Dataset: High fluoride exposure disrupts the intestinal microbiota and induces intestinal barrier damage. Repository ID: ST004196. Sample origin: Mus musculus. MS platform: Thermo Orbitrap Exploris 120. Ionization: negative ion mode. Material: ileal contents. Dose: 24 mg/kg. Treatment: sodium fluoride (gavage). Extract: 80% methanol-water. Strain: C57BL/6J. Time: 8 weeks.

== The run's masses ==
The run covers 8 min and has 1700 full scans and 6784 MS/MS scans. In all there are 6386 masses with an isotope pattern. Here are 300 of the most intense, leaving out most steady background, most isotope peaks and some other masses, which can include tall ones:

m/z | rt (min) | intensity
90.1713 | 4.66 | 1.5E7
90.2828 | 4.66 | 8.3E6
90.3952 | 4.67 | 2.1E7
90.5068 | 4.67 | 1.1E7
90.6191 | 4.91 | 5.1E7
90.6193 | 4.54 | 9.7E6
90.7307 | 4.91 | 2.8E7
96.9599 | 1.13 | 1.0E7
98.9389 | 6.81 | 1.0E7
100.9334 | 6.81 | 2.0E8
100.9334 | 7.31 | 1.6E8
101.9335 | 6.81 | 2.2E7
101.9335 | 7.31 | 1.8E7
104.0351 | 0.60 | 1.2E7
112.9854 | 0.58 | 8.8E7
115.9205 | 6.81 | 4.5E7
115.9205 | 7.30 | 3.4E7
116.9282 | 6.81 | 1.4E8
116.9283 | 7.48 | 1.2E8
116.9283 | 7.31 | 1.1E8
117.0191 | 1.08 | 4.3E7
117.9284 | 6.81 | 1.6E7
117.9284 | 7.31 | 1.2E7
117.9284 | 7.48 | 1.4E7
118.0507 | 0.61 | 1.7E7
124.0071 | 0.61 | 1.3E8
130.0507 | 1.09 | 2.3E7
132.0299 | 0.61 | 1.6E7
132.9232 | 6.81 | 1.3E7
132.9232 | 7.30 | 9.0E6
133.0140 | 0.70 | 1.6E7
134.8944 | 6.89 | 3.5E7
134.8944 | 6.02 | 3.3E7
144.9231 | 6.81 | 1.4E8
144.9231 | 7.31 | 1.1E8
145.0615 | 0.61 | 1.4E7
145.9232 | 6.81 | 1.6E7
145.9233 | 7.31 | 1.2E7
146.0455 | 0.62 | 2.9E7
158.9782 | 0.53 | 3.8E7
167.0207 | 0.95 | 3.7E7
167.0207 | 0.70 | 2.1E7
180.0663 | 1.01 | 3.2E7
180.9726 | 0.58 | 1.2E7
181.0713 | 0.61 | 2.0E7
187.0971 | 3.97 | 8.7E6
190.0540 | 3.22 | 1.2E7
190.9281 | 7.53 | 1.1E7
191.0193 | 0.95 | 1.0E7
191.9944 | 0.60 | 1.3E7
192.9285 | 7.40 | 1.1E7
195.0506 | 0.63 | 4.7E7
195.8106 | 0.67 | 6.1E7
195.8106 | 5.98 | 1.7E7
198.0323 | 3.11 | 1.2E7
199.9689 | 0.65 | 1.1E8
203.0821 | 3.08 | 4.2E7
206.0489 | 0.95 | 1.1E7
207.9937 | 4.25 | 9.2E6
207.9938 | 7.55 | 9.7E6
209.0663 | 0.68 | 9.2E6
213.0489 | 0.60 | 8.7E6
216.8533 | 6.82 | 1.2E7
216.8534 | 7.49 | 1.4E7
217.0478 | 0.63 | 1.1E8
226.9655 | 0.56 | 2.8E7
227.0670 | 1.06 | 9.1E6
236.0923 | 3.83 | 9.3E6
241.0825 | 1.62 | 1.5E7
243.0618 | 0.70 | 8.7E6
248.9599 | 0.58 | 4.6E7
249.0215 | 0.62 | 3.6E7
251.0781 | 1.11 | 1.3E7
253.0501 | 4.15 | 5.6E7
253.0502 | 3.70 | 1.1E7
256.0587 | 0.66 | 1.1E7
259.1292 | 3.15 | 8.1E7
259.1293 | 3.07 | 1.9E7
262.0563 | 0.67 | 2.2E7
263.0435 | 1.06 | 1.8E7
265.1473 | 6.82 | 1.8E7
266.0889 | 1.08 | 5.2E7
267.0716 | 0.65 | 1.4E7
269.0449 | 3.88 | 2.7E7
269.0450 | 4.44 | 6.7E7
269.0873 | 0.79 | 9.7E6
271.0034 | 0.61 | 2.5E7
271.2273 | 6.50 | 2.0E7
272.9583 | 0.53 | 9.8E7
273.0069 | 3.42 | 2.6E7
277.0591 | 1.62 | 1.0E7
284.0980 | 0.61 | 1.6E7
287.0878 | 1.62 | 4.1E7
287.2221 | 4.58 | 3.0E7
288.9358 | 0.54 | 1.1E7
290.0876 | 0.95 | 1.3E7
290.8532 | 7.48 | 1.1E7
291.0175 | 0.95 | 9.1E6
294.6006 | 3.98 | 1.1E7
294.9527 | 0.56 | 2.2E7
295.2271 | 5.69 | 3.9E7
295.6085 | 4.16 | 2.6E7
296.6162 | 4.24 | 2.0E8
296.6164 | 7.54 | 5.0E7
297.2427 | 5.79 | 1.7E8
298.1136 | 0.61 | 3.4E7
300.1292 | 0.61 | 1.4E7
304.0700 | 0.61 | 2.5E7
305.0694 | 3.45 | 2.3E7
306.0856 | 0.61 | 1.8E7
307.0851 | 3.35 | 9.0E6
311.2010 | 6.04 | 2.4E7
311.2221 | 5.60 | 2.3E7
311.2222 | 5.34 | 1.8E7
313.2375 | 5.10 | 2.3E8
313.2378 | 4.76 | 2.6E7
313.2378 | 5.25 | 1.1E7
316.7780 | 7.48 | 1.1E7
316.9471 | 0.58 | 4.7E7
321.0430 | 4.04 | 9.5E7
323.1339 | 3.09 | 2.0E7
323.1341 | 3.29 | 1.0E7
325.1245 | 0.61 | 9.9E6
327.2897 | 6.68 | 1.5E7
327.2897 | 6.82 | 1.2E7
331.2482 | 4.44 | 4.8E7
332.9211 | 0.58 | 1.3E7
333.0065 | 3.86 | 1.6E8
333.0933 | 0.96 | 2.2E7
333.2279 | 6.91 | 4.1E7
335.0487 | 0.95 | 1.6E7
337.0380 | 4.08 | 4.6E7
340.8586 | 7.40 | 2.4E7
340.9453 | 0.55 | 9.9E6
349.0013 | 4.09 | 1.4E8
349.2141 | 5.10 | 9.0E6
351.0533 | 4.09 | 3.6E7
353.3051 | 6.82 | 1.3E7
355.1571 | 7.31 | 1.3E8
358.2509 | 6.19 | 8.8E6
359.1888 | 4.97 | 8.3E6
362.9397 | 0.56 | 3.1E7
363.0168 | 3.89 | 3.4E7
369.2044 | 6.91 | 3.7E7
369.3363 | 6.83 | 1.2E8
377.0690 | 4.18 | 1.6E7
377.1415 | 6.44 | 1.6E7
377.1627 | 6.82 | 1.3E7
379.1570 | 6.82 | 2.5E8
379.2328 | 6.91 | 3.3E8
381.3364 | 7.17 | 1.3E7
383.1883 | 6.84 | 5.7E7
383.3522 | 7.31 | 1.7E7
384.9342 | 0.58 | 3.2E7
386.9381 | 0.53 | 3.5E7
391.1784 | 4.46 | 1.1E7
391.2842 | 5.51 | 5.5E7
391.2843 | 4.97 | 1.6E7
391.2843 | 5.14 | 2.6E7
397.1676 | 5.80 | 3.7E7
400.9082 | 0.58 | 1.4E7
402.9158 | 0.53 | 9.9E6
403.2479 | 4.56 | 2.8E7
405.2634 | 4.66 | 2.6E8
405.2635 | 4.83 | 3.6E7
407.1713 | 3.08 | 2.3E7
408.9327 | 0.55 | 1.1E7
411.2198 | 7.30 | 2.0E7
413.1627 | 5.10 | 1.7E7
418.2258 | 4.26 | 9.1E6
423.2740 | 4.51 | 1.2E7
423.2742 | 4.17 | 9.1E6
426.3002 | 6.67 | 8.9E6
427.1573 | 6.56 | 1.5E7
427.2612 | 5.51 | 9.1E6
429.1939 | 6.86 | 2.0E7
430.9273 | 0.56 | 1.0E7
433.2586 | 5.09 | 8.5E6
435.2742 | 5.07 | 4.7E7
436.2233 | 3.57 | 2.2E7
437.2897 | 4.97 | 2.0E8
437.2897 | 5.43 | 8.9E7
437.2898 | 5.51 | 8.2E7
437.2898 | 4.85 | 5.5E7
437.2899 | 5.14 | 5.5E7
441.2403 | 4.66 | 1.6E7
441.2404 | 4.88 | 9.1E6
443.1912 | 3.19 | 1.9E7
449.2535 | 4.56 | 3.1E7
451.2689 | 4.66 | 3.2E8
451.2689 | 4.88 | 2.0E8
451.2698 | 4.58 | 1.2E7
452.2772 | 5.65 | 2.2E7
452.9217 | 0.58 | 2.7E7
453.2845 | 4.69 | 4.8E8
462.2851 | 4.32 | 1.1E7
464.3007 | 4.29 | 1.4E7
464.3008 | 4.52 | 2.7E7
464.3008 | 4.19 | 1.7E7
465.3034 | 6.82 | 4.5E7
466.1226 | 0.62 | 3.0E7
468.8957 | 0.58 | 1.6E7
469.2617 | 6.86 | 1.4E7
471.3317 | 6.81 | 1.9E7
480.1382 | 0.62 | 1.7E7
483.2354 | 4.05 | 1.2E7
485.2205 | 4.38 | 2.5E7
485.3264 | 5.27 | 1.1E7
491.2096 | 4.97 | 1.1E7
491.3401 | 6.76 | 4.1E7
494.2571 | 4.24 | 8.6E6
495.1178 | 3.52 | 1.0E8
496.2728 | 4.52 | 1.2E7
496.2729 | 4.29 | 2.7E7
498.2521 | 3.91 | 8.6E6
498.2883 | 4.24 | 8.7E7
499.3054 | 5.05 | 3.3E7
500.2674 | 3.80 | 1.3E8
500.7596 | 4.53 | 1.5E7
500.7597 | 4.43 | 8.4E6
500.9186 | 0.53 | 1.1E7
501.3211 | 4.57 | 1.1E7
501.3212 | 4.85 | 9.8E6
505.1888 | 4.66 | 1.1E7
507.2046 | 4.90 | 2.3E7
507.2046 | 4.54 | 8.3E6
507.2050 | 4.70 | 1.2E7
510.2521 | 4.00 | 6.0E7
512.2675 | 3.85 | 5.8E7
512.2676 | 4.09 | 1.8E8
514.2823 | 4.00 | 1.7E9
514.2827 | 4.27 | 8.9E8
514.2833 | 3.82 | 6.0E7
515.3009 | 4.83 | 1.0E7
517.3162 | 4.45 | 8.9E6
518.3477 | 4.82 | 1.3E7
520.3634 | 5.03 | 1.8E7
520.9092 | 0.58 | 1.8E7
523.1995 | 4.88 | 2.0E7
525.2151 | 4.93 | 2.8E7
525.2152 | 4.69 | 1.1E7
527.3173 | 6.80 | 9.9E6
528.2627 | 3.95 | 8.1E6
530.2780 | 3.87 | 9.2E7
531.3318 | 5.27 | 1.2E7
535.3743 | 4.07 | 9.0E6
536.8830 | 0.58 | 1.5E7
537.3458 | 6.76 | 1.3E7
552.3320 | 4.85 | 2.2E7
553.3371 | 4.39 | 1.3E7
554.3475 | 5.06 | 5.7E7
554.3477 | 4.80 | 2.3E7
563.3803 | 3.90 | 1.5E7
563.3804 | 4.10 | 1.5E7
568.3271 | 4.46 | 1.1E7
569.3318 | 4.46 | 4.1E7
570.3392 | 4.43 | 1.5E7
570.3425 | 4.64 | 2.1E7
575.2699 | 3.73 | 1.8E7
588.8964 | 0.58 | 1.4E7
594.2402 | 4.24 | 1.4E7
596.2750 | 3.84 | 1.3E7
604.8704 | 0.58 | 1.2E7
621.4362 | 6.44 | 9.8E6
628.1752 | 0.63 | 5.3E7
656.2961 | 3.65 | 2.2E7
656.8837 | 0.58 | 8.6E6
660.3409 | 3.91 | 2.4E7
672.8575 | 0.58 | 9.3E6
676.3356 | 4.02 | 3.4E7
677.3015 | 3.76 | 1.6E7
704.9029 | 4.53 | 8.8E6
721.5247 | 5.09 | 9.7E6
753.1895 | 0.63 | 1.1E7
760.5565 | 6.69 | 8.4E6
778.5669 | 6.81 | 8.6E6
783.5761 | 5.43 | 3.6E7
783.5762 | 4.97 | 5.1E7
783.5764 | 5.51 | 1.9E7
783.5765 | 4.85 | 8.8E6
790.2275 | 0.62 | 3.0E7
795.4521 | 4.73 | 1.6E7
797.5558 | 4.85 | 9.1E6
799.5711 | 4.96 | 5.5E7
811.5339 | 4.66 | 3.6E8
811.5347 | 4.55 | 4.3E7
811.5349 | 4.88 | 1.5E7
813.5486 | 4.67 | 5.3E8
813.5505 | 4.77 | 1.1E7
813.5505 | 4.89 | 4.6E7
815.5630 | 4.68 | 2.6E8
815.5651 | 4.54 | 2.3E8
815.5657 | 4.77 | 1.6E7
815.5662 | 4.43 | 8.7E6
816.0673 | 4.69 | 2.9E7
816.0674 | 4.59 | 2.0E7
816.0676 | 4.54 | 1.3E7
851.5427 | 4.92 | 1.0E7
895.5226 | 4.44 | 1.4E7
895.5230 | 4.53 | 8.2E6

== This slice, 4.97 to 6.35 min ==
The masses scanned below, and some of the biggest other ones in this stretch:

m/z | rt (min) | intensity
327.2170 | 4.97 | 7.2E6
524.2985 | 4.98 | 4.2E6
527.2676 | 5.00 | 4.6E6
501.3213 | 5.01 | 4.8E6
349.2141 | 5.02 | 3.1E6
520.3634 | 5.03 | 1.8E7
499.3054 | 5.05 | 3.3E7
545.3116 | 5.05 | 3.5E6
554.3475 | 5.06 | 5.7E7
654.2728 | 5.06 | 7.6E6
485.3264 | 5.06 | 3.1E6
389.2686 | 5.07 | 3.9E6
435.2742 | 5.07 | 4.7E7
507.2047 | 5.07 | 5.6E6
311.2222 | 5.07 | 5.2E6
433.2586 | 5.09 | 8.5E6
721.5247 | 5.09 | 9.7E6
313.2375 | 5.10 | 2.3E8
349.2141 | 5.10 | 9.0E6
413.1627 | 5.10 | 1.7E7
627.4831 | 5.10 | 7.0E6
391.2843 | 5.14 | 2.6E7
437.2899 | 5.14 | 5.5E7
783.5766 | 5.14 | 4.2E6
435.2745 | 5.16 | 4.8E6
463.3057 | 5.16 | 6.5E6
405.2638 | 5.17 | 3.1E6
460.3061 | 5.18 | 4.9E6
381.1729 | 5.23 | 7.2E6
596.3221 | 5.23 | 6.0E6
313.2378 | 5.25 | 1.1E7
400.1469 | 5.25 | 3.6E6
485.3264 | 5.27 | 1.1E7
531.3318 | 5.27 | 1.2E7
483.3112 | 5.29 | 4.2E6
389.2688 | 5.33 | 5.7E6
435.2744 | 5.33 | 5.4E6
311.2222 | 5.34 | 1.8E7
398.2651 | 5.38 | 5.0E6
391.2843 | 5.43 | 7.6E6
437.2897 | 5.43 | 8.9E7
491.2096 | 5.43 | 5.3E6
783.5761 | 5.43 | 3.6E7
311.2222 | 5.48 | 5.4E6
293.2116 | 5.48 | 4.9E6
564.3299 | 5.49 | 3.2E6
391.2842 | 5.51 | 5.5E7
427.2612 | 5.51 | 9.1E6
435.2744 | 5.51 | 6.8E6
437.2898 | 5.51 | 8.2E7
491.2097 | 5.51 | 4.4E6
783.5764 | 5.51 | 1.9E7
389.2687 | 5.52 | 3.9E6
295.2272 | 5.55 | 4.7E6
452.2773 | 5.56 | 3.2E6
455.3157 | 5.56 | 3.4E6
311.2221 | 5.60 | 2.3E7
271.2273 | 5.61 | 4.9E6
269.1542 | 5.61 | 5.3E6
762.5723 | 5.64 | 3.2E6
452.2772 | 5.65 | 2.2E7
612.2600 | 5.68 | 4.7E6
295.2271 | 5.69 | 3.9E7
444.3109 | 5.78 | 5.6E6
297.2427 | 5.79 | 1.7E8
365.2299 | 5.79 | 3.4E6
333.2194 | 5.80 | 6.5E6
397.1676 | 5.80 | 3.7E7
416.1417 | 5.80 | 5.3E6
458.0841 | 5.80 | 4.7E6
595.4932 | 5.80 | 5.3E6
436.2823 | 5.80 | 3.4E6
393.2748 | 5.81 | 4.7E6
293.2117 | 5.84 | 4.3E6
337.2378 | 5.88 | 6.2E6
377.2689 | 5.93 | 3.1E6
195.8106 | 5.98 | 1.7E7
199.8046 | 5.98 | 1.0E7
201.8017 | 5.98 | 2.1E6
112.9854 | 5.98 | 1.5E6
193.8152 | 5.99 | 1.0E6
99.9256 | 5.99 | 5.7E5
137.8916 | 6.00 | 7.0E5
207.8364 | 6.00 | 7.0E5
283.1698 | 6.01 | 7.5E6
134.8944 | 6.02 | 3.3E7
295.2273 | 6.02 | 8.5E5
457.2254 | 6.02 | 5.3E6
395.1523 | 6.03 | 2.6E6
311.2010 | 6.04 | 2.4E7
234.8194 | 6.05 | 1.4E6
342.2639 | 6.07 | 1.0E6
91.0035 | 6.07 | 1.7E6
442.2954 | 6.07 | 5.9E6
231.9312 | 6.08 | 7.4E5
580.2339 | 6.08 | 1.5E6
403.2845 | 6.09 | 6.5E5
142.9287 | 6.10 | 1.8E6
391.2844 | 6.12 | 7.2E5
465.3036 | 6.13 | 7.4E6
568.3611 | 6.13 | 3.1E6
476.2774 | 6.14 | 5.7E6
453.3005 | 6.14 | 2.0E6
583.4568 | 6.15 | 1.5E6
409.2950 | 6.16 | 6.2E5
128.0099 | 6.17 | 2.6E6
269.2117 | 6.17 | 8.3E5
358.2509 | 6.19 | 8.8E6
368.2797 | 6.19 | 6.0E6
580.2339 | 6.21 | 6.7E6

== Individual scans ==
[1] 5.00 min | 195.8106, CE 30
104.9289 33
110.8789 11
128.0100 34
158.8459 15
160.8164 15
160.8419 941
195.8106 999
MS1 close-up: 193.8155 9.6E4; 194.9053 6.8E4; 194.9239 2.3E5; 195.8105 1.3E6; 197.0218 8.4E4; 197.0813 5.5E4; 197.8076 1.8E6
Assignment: Reads as inorganic or metal-containing ion. A better scan would help confirm this.

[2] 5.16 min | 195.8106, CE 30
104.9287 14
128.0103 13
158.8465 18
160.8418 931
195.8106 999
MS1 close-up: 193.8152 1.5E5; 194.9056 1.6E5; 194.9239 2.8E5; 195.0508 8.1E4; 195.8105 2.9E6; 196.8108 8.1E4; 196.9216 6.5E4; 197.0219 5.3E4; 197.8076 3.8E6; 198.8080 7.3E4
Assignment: Reads as inorganic or metal-containing ion. A better scan would help confirm this.

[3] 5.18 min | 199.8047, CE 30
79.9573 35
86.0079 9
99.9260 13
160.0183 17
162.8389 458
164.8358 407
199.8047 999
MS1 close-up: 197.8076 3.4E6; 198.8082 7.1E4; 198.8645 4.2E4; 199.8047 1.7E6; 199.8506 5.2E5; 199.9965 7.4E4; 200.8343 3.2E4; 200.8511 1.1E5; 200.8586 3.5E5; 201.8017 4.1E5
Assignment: Reads as inorganic or metal-containing ion. A better scan would help confirm this.

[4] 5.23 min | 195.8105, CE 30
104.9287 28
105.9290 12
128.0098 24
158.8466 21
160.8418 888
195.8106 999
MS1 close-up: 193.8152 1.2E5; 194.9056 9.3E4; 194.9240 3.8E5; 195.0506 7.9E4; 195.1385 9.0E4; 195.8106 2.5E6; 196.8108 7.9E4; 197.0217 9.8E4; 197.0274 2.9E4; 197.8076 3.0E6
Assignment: Reads as inorganic or metal-containing ion. A better scan would help confirm this.

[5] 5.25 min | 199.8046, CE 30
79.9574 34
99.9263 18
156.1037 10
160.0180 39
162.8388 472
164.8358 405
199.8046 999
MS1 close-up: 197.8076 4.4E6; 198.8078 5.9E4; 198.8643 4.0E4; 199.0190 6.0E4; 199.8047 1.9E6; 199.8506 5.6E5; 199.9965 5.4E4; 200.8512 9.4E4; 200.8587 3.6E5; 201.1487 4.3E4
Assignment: Reads as inorganic or metal-containing ion. A better scan would help confirm this.

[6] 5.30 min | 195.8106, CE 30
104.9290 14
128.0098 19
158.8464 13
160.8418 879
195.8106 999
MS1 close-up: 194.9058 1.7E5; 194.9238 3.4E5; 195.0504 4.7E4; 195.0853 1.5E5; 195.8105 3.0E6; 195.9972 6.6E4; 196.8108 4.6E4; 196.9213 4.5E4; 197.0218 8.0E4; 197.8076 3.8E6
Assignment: Reads as inorganic or metal-containing ion. A better scan would help confirm this.

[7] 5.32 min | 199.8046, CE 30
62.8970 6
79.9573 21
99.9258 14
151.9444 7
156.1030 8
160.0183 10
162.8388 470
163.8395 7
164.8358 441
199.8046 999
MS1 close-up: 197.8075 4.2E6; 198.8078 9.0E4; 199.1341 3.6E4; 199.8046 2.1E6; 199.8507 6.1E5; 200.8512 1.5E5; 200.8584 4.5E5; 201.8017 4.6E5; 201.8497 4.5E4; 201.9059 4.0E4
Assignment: Reads as inorganic or metal-containing ion.

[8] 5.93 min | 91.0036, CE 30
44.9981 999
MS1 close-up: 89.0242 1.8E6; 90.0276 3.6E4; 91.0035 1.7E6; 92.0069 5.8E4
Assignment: The ion is C2H3O4-. A better scan would help confirm this.
Peak formulas, by exact mass:
m/z 44.9981 CHO2-

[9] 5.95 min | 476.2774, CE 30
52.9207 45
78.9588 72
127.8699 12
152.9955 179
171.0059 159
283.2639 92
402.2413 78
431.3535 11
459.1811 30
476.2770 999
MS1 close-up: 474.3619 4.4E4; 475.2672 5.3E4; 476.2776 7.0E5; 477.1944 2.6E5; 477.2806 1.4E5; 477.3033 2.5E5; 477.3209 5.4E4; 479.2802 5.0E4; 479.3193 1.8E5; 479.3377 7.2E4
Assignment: The ion is C23H43NO7P-.
Peak formulas, by exact mass:
m/z 78.9588 O3P-
m/z 152.9955 C3H6O5P-
m/z 171.0059 C3H8O6P-
m/z 283.2639 C18H35O2-
m/z 402.2413 C20H37NO5P-
m/z 476.2770 precursor

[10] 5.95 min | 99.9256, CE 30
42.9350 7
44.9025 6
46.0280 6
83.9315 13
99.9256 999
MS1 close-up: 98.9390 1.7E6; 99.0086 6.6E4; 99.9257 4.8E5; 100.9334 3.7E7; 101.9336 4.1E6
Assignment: Reads as inorganic or metal-containing ion.

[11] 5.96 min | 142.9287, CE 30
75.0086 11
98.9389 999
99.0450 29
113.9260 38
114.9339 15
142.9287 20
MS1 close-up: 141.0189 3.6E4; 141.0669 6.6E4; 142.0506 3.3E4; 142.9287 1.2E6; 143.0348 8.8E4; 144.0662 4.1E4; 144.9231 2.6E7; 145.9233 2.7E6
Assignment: Reads as inorganic or metal-containing ion.

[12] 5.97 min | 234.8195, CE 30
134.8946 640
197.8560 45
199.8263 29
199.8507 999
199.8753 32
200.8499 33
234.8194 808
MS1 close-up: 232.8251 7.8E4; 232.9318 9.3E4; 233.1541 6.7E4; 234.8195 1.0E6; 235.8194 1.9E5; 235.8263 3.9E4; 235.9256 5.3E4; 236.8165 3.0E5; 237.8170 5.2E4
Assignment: Reads as inorganic or metal-containing ion.

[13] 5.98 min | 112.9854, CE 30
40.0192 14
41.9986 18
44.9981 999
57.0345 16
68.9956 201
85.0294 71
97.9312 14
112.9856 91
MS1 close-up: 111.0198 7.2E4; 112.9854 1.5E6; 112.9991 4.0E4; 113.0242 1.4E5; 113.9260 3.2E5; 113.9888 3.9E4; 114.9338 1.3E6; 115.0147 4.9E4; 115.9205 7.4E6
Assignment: The ion is C2F3O2-. Some main peaks are unassigned, so the spectrum may be mixed.

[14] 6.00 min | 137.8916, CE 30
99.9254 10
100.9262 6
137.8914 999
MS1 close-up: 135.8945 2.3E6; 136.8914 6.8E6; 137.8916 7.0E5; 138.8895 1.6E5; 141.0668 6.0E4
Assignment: Reads as inorganic or metal-containing ion. A better scan would help confirm this.

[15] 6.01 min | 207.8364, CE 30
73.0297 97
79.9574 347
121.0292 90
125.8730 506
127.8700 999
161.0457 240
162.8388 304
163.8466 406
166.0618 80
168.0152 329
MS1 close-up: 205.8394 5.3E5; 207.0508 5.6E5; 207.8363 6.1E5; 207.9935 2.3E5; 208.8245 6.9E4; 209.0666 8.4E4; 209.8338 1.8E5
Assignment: Reads as inorganic or metal-containing ion. The spectrum may be mixed.

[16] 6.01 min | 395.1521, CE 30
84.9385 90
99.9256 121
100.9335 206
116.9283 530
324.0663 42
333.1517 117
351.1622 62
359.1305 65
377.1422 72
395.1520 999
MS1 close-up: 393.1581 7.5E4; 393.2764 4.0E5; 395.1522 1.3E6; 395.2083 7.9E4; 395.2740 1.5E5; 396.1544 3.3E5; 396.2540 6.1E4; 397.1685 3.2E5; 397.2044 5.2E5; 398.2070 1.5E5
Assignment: Precursor loses H2O to 377.1422, 2 H2O to 359.1305, CO2 to 351.1622.

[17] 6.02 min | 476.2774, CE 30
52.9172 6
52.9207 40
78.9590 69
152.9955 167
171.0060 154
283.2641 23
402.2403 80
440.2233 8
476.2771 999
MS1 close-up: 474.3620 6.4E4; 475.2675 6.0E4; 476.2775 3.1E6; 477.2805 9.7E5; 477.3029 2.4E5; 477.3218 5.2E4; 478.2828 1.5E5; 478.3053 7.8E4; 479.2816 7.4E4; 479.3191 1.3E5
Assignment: The ion is C23H43NO7P-.
Peak formulas, by exact mass:
m/z 78.9590 O3P-
m/z 152.9955 C3H6O5P-
m/z 171.0060 C3H8O6P-
m/z 283.2641 C18H35O2-
m/z 402.2403 C20H37NO5P-
m/z 476.2771 precursor

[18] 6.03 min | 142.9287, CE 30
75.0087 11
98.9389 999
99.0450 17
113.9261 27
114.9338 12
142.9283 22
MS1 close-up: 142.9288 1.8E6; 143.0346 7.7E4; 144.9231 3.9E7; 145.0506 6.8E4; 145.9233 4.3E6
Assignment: Reads as inorganic or metal-containing ion.

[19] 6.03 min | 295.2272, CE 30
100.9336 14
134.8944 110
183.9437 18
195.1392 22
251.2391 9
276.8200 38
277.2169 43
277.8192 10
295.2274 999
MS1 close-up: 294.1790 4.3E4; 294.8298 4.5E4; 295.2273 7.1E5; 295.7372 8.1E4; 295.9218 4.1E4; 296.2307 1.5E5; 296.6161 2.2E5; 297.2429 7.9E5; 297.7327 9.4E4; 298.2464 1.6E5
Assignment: The ion is C18H31O3-.

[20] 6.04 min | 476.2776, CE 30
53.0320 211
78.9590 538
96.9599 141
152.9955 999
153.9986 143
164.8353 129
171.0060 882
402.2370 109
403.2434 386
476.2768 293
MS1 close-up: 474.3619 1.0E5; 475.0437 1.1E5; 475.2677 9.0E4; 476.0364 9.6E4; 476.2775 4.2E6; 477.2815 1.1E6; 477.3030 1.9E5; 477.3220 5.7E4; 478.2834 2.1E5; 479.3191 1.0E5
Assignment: The ion is C23H43NO7P-.
Peak formulas, by exact mass:
m/z 78.9590 O3P-
m/z 152.9955 C3H6O5P-
m/z 171.0060 C3H8O6P-
m/z 476.2768 precursor

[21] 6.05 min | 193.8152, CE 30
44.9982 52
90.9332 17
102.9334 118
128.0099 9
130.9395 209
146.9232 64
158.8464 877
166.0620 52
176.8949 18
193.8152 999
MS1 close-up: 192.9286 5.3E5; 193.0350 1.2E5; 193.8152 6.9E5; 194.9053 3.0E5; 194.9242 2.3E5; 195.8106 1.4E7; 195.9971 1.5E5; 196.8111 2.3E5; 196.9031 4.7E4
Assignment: Reads as inorganic or metal-containing ion.

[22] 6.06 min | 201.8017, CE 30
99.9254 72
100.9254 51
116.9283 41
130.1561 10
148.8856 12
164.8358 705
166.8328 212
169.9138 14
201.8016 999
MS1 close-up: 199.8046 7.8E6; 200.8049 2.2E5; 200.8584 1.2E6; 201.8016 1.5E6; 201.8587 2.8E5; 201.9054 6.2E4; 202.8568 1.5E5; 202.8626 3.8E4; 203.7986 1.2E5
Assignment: Reads as inorganic or metal-containing ion.

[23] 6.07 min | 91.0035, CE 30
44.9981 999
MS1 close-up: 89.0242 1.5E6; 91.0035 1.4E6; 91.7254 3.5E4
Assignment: The ion is C2H3O4-. A better scan would help confirm this.
Peak formulas, by exact mass:
m/z 44.9981 CHO2-

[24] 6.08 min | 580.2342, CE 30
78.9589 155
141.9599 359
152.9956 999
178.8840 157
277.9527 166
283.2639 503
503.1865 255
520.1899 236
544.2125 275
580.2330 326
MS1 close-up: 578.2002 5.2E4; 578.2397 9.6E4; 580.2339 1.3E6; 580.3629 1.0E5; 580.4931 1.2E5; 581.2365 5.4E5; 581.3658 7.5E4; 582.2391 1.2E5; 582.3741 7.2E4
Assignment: Precursor loses 2 H2O to 544.2125. Candidate ion formulas, none certain: C25H43NO10PS- 0.09.

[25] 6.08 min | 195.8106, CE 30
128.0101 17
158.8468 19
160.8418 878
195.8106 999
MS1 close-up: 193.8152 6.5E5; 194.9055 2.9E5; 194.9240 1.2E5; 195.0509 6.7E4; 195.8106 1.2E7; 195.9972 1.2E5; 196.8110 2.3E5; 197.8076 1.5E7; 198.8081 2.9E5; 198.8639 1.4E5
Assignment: Reads as inorganic or metal-containing ion. A better scan would help confirm this.

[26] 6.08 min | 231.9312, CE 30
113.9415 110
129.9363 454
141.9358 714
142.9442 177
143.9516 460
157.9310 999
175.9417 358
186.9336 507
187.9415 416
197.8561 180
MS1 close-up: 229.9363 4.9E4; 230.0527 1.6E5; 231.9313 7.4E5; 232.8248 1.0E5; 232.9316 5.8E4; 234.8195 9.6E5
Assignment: Reads as inorganic or metal-containing ion.

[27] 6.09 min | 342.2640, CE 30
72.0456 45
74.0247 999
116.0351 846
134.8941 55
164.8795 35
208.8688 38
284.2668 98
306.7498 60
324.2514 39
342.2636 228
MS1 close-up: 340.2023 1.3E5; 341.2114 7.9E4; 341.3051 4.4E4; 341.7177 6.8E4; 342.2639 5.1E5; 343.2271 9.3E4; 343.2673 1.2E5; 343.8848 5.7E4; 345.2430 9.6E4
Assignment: Likely formula C19H37NO4 ([M-H]-, ion C19H36NO4-).
Peak formulas, by exact mass:
m/z 72.0456 C3H6NO-
m/z 74.0247 C2H4NO2-
m/z 116.0351 C4H6NO3-
m/z 342.2636 precursor

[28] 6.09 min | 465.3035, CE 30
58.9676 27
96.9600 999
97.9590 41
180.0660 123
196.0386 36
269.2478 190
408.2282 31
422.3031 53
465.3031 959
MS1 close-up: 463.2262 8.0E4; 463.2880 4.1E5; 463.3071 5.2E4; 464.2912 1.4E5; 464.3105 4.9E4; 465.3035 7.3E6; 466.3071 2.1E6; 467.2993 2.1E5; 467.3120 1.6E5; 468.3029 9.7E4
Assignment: [M-H]- of C27H46O4S: cholesterol sulfate, CC(C)CCCC(C)C1CCC2C3CC=C4CC(OS(=O)(=O)O)CCC4(C)C3CCC12C, or an isomer much like it.
Structure candidates for C27H46O4S [M-H]-, most likely first:
cholesterol sulfate, CC(C)CCCC(C)C1CCC2C3CC=C4CC(OS(=O)(=O)O)CCC4(C)C3CCC12C: 43%
CCC(C)CCC(C)C1CCC2C3CC=C4CC(OS(=O)(=O)O)CCC4(C)C3CCC12C (in silico): 3%
something else: 54%
Peak formulas, by exact mass:
m/z 96.9600 HO4S-
m/z 269.2478 C17H33O2-
m/z 465.3031 precursor

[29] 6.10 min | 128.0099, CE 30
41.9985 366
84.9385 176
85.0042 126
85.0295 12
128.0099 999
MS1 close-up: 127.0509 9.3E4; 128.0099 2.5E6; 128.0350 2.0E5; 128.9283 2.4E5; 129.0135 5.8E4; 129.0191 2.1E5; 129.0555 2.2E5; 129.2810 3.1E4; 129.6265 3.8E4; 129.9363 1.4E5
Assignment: The ion is C3H2N3O3-.
Peak formulas, by exact mass:
m/z 41.9985 CNO-
m/z 85.0042 C2HN2O2-
m/z 128.0099 precursor

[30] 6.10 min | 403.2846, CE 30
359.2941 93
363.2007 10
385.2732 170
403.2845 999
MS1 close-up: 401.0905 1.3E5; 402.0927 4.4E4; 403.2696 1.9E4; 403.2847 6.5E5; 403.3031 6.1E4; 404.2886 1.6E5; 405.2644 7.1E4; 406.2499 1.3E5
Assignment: Likely formula C25H40O4 ([M-H]-, ion C25H39O4-).
Peak formulas, by exact mass:
m/z 359.2941 C24H39O2-
m/z 385.2732 C25H37O3-
m/z 403.2845 precursor

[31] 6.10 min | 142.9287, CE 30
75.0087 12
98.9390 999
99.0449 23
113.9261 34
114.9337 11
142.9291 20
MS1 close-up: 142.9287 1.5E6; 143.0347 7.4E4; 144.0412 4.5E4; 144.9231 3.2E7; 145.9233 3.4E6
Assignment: Reads as inorganic or metal-containing ion.

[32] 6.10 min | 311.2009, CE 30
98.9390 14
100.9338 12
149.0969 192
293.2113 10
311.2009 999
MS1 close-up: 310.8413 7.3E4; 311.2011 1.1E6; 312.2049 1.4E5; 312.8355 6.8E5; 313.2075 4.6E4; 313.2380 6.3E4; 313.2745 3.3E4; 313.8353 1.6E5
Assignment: Likely formula C21H28O2 ([M-H]-, ion C21H27O2-).
Structure candidates for C21H28O2 [M-H]-, most likely first:
2-[(3,5-diethyl-2-hydroxyphenyl)methyl]-4,6-diethylphenol, CCc1cc(CC)c(O)c(Cc2cc(CC)cc(CC)c2O)c1: 10%
4-tert-butyl-2-[(5-tert-butyl-2-hydroxyphenyl)methyl]phenol, CC(C)(C)c1ccc(O)c(Cc2cc(C(C)(C)C)ccc2O)c1: 7%
2-tert-butyl-6-[(3-tert-butyl-2-hydroxyphenyl)methyl]phenol, CC(C)(C)c1cccc(Cc2cccc(C(C)(C)C)c2O)c1O: 5%
2-tert-butyl-4-[(3-tert-butyl-4-hydroxyphenyl)methyl]phenol, CC(C)(C)c1cc(Cc2ccc(O)c(C(C)(C)C)c2)ccc1O: 4%
Cc1cc(O)c(C(C)C)cc1Cc1cc(C(C)C)c(O)cc1C: 4%
something else: 70%
Peak formulas, by exact mass:
m/z 149.0969 C10H13O-
m/z 311.2009 precursor

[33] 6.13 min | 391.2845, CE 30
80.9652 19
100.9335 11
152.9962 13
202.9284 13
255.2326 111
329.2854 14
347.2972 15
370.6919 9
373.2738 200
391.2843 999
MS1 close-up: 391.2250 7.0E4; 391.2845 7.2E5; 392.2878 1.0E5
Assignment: The ion is C24H39O4-.
Peak formulas, by exact mass:
m/z 255.2326 C16H31O2-
m/z 373.2738 C24H37O3-
m/z 391.2843 precursor

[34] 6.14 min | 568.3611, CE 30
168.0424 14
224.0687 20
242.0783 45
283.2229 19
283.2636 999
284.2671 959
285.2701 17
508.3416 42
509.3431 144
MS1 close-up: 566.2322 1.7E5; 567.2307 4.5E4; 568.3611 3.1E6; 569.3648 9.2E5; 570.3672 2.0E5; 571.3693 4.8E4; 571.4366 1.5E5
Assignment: Fragments are those of a lysophosphatidylcholine. Mass fits LPC 18:0, C26H54NO7P, as [M+HCOO]-.
Peak formulas, by exact mass:
m/z 283.2636 C18H35O2-

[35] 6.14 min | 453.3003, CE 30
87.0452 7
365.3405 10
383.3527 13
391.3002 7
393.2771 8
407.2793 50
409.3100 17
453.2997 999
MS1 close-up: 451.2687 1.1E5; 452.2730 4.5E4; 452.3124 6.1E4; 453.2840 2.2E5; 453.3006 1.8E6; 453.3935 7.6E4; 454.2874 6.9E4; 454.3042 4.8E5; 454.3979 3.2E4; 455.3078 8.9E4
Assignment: Best ion formula, uncertain: C29H41O4-.

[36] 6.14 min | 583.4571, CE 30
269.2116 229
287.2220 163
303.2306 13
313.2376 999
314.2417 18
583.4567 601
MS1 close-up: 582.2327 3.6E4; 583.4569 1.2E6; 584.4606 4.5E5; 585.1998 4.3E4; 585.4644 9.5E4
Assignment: The ion is C34H63O7-.
Peak formulas, by exact mass:
m/z 269.2116 C16H29O3-
m/z 287.2220 C16H31O4-
m/z 313.2376 C18H33O4-
m/z 583.4567 precursor

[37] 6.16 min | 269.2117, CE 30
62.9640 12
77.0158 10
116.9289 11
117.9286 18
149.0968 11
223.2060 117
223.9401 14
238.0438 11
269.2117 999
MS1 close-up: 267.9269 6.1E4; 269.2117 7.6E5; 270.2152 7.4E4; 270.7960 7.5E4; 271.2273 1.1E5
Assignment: Elutes with scan 36, which has this ion among its fragments, so it may be a piece formed before the scan. From this scan alone: The ion is C16H29O3-.
Peak formulas, by exact mass:
m/z 223.2060 C15H27O-
m/z 269.2117 precursor

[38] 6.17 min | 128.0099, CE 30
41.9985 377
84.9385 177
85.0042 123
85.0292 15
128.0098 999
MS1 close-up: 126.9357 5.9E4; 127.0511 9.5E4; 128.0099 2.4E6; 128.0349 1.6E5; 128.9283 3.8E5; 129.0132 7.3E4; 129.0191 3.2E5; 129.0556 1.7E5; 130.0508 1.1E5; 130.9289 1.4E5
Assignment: The ion is C3H2N3O3-.
Peak formulas, by exact mass:
m/z 41.9985 CNO-
m/z 85.0042 C2HN2O2-
m/z 128.0098 precursor

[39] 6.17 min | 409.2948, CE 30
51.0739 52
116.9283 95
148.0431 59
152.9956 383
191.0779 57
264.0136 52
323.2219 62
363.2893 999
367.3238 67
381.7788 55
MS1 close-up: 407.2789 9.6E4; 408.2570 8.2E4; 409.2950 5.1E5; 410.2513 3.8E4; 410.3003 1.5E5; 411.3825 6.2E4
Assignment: Best ion formula, uncertain: C24H41O5-. Another ion of the same compound would help confirm this.
Peak formulas, by exact mass:
m/z 323.2219 C19H31O4-
m/z 363.2893 C23H39O3-

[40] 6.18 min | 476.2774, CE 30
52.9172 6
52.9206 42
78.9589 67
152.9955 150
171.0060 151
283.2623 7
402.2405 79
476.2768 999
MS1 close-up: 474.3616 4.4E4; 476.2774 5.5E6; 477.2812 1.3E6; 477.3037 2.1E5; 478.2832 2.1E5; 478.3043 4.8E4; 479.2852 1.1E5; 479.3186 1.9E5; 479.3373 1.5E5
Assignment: The ion is C23H43NO7P-. Likely class: Glycerophospholipids.
Peak formulas, by exact mass:
m/z 78.9589 O3P-
m/z 152.9955 C3H6O5P-
m/z 171.0060 C3H8O6P-
m/z 402.2405 C20H37NO5P-
m/z 476.2768 precursor

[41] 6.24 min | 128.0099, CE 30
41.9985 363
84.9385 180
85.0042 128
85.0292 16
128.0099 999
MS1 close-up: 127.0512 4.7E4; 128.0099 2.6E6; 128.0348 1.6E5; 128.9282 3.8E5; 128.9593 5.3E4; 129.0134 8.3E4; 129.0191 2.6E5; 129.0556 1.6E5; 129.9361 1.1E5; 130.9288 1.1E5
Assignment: The ion is C3H2N3O3-.
Peak formulas, by exact mass:
m/z 41.9985 CNO-
m/z 85.0042 C2HN2O2-
m/z 128.0099 precursor

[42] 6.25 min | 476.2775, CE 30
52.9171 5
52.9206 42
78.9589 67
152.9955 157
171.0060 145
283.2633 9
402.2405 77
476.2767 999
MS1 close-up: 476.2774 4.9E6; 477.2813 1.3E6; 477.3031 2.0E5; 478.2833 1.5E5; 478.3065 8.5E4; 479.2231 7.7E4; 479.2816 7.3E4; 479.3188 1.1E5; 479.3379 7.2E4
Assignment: The ion is C23H43NO7P-.
Peak formulas, by exact mass:
m/z 78.9589 O3P-
m/z 152.9955 C3H6O5P-
m/z 171.0060 C3H8O6P-
m/z 283.2633 C18H35O2-
m/z 402.2405 C20H37NO5P-
m/z 476.2767 precursor

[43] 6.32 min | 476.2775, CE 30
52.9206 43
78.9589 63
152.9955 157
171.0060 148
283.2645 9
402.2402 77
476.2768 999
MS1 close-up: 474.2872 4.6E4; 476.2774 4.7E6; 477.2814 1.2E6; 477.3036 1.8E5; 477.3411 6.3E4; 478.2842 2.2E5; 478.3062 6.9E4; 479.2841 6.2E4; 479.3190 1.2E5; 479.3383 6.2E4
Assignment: The ion is C23H43NO7P-.
Peak formulas, by exact mass:
m/z 78.9589 O3P-
m/z 152.9955 C3H6O5P-
m/z 171.0060 C3H8O6P-
m/z 283.2645 C18H35O2-
m/z 402.2402 C20H37NO5P-
m/z 476.2768 precursor

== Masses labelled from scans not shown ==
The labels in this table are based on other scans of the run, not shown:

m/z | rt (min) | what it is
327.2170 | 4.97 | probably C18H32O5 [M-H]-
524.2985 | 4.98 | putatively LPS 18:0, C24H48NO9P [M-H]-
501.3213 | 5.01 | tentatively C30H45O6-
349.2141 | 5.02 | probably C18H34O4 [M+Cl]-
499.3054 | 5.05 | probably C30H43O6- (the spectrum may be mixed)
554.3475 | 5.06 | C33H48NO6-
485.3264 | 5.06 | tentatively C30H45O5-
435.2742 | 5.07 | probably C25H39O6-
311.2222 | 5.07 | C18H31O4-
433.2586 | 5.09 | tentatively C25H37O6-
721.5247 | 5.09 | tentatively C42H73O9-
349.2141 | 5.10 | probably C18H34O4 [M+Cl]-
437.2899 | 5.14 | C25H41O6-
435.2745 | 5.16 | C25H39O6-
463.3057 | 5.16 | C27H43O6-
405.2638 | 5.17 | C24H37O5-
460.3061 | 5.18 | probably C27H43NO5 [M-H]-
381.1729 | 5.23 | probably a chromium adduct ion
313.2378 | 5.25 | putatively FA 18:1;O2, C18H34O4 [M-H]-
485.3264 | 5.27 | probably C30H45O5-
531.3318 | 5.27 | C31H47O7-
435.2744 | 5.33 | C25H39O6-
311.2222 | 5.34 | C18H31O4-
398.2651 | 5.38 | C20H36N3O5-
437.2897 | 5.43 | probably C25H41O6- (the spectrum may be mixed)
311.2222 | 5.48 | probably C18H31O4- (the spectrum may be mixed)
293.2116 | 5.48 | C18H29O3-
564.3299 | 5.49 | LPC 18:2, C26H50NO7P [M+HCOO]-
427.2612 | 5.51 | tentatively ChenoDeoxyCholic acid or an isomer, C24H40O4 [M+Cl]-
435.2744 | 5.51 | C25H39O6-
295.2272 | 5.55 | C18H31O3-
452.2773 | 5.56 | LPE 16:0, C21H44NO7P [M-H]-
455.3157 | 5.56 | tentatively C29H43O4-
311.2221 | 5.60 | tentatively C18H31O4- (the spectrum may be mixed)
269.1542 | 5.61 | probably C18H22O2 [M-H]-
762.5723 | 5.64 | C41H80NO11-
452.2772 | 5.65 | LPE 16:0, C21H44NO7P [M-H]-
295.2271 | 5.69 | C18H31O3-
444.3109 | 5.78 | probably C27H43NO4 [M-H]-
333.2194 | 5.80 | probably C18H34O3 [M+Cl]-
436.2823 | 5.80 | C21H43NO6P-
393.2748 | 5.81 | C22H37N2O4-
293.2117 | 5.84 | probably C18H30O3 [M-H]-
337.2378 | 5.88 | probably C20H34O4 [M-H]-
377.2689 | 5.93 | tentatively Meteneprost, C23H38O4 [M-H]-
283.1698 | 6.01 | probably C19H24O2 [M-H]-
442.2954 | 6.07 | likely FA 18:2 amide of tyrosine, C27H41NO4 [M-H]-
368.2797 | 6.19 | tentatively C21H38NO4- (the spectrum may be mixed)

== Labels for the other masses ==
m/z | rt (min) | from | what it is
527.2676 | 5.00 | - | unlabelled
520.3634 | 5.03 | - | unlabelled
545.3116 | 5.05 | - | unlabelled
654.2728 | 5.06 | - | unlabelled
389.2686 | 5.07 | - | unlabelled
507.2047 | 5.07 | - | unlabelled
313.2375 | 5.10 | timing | probably [M-H]- of the molecule that gives 349.2141 (C18H34O4)
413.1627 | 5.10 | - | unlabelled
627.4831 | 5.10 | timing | probably [2M-H]- of the molecule that gives 349.2141 (C18H34O4)
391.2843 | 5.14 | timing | probably [M-H]- of the molecule that gives 437.2899 (C24H40O4)
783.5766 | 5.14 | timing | probably [2M-H]- of the molecule that gives 437.2899 (C24H40O4)
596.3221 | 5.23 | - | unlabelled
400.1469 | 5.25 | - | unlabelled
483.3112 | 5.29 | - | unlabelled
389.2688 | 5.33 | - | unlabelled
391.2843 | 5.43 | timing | probably [M-H]- of the molecule that gives 437.2897 (C24H40O4)
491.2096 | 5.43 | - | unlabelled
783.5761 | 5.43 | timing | probably [2M-H]- of the molecule that gives 437.2897 (C24H40O4)
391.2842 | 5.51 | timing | probably [M-H]- of the molecule that gives 427.2612 (tentatively ChenoDeoxyCholic acid or an isomer)
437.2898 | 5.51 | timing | probably [M+HCOO]- of the molecule that gives 427.2612 (tentatively ChenoDeoxyCholic acid or an isomer)
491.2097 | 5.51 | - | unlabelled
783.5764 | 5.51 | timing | probably [2M-H]- of the molecule that gives 427.2612 (tentatively ChenoDeoxyCholic acid or an isomer)
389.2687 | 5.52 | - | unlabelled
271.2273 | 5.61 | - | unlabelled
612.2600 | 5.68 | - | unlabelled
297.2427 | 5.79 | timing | probably [M-H]- of the molecule that gives 333.2194 (C18H34O3)
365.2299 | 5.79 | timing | probably [M-H+HCOONa]- of the molecule that gives 333.2194 (C18H34O3)
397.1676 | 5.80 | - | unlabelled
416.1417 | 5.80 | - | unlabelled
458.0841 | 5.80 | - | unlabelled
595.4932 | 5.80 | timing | probably [2M-H]- of the molecule that gives 333.2194 (C18H34O3)
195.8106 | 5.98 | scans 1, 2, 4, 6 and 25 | probably an inorganic or metal-containing ion
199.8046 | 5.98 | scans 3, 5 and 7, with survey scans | probably an isotope peak of 197.8076
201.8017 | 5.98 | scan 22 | probably an inorganic or metal-containing ion
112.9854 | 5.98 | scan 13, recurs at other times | probably C2F3O2- (the spectrum may be mixed) (perhaps background, or a peak's tail)
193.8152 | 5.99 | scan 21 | probably an inorganic or metal-containing ion
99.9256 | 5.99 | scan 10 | probably an inorganic or metal-containing ion
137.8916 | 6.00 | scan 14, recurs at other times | probably an inorganic or metal-containing ion (perhaps background, or a peak's tail)
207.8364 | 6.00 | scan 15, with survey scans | probably an isotope peak of 205.8393
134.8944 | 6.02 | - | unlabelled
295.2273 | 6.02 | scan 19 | probably C18H31O3-
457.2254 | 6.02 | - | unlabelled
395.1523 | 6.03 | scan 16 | unlabelled
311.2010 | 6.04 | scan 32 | probably C21H28O2 [M-H]-
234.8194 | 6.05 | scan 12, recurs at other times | probably an inorganic or metal-containing ion (perhaps background, or a peak's tail)
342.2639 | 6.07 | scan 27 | probably C19H37NO4 [M-H]-
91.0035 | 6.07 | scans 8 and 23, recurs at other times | probably C2H3O4- (perhaps background, or a peak's tail)
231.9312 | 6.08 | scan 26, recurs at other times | probably an inorganic or metal-containing ion (perhaps background, or a peak's tail)
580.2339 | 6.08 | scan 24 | unlabelled
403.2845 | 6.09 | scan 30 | probably C25H40O4 [M-H]-
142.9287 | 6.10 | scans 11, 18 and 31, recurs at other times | probably an inorganic or metal-containing ion (perhaps background, or a peak's tail)
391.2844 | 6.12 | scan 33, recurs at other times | C24H39O4- (perhaps background, or a peak's tail)
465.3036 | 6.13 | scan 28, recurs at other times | cholesterol sulfate or an isomer, C27H46O4S [M-H]- (perhaps background, or a peak's tail)
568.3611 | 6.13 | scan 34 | LPC 18:0, C26H54NO7P [M+HCOO]-
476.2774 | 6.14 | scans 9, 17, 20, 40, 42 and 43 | C23H43NO7P-
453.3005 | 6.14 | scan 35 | tentatively C29H41O4-
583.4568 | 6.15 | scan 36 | C34H63O7-
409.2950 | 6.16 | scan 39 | tentatively C24H41O5-
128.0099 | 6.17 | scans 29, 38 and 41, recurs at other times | C3H2N3O3- (perhaps background, or a peak's tail)
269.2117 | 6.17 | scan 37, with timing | C16H29O3-, probably an in-source fragment of the molecule that gives 583.4568 (C34H63O7-)
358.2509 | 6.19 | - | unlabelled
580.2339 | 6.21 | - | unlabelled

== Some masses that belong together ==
- At 5.10 min, 3 masses probably come from one molecule, C18H34O4: 349.2141 [M+Cl]-, 313.2375 [M-H]- and 627.4831 [2M-H]-.
- At 5.14 min, 3 masses probably come from one molecule, C24H40O4: 437.2899 [M+HCOO]-, 391.2843 [M-H]- and 783.5766 [2M-H]-.
- At 5.43 min, 3 masses probably come from one molecule, C24H40O4: 437.2897 [M+HCOO]-, 391.2843 [M-H]- and 783.5761 [2M-H]-.
- At 5.51 min, 4 masses probably come from one molecule, tentatively ChenoDeoxyCholic acid or an isomer (C24H40O4): 427.2612 [M+Cl]-, 391.2842 [M-H]-, 437.2898 [M+HCOO]- and 783.5764 [2M-H]-.
- At 5.80 min, 4 masses probably come from one molecule, C18H34O3: 333.2194 [M+Cl]-, 297.2427 [M-H]-, 365.2299 [M-H+HCOONa]- and 595.4932 [2M-H]-.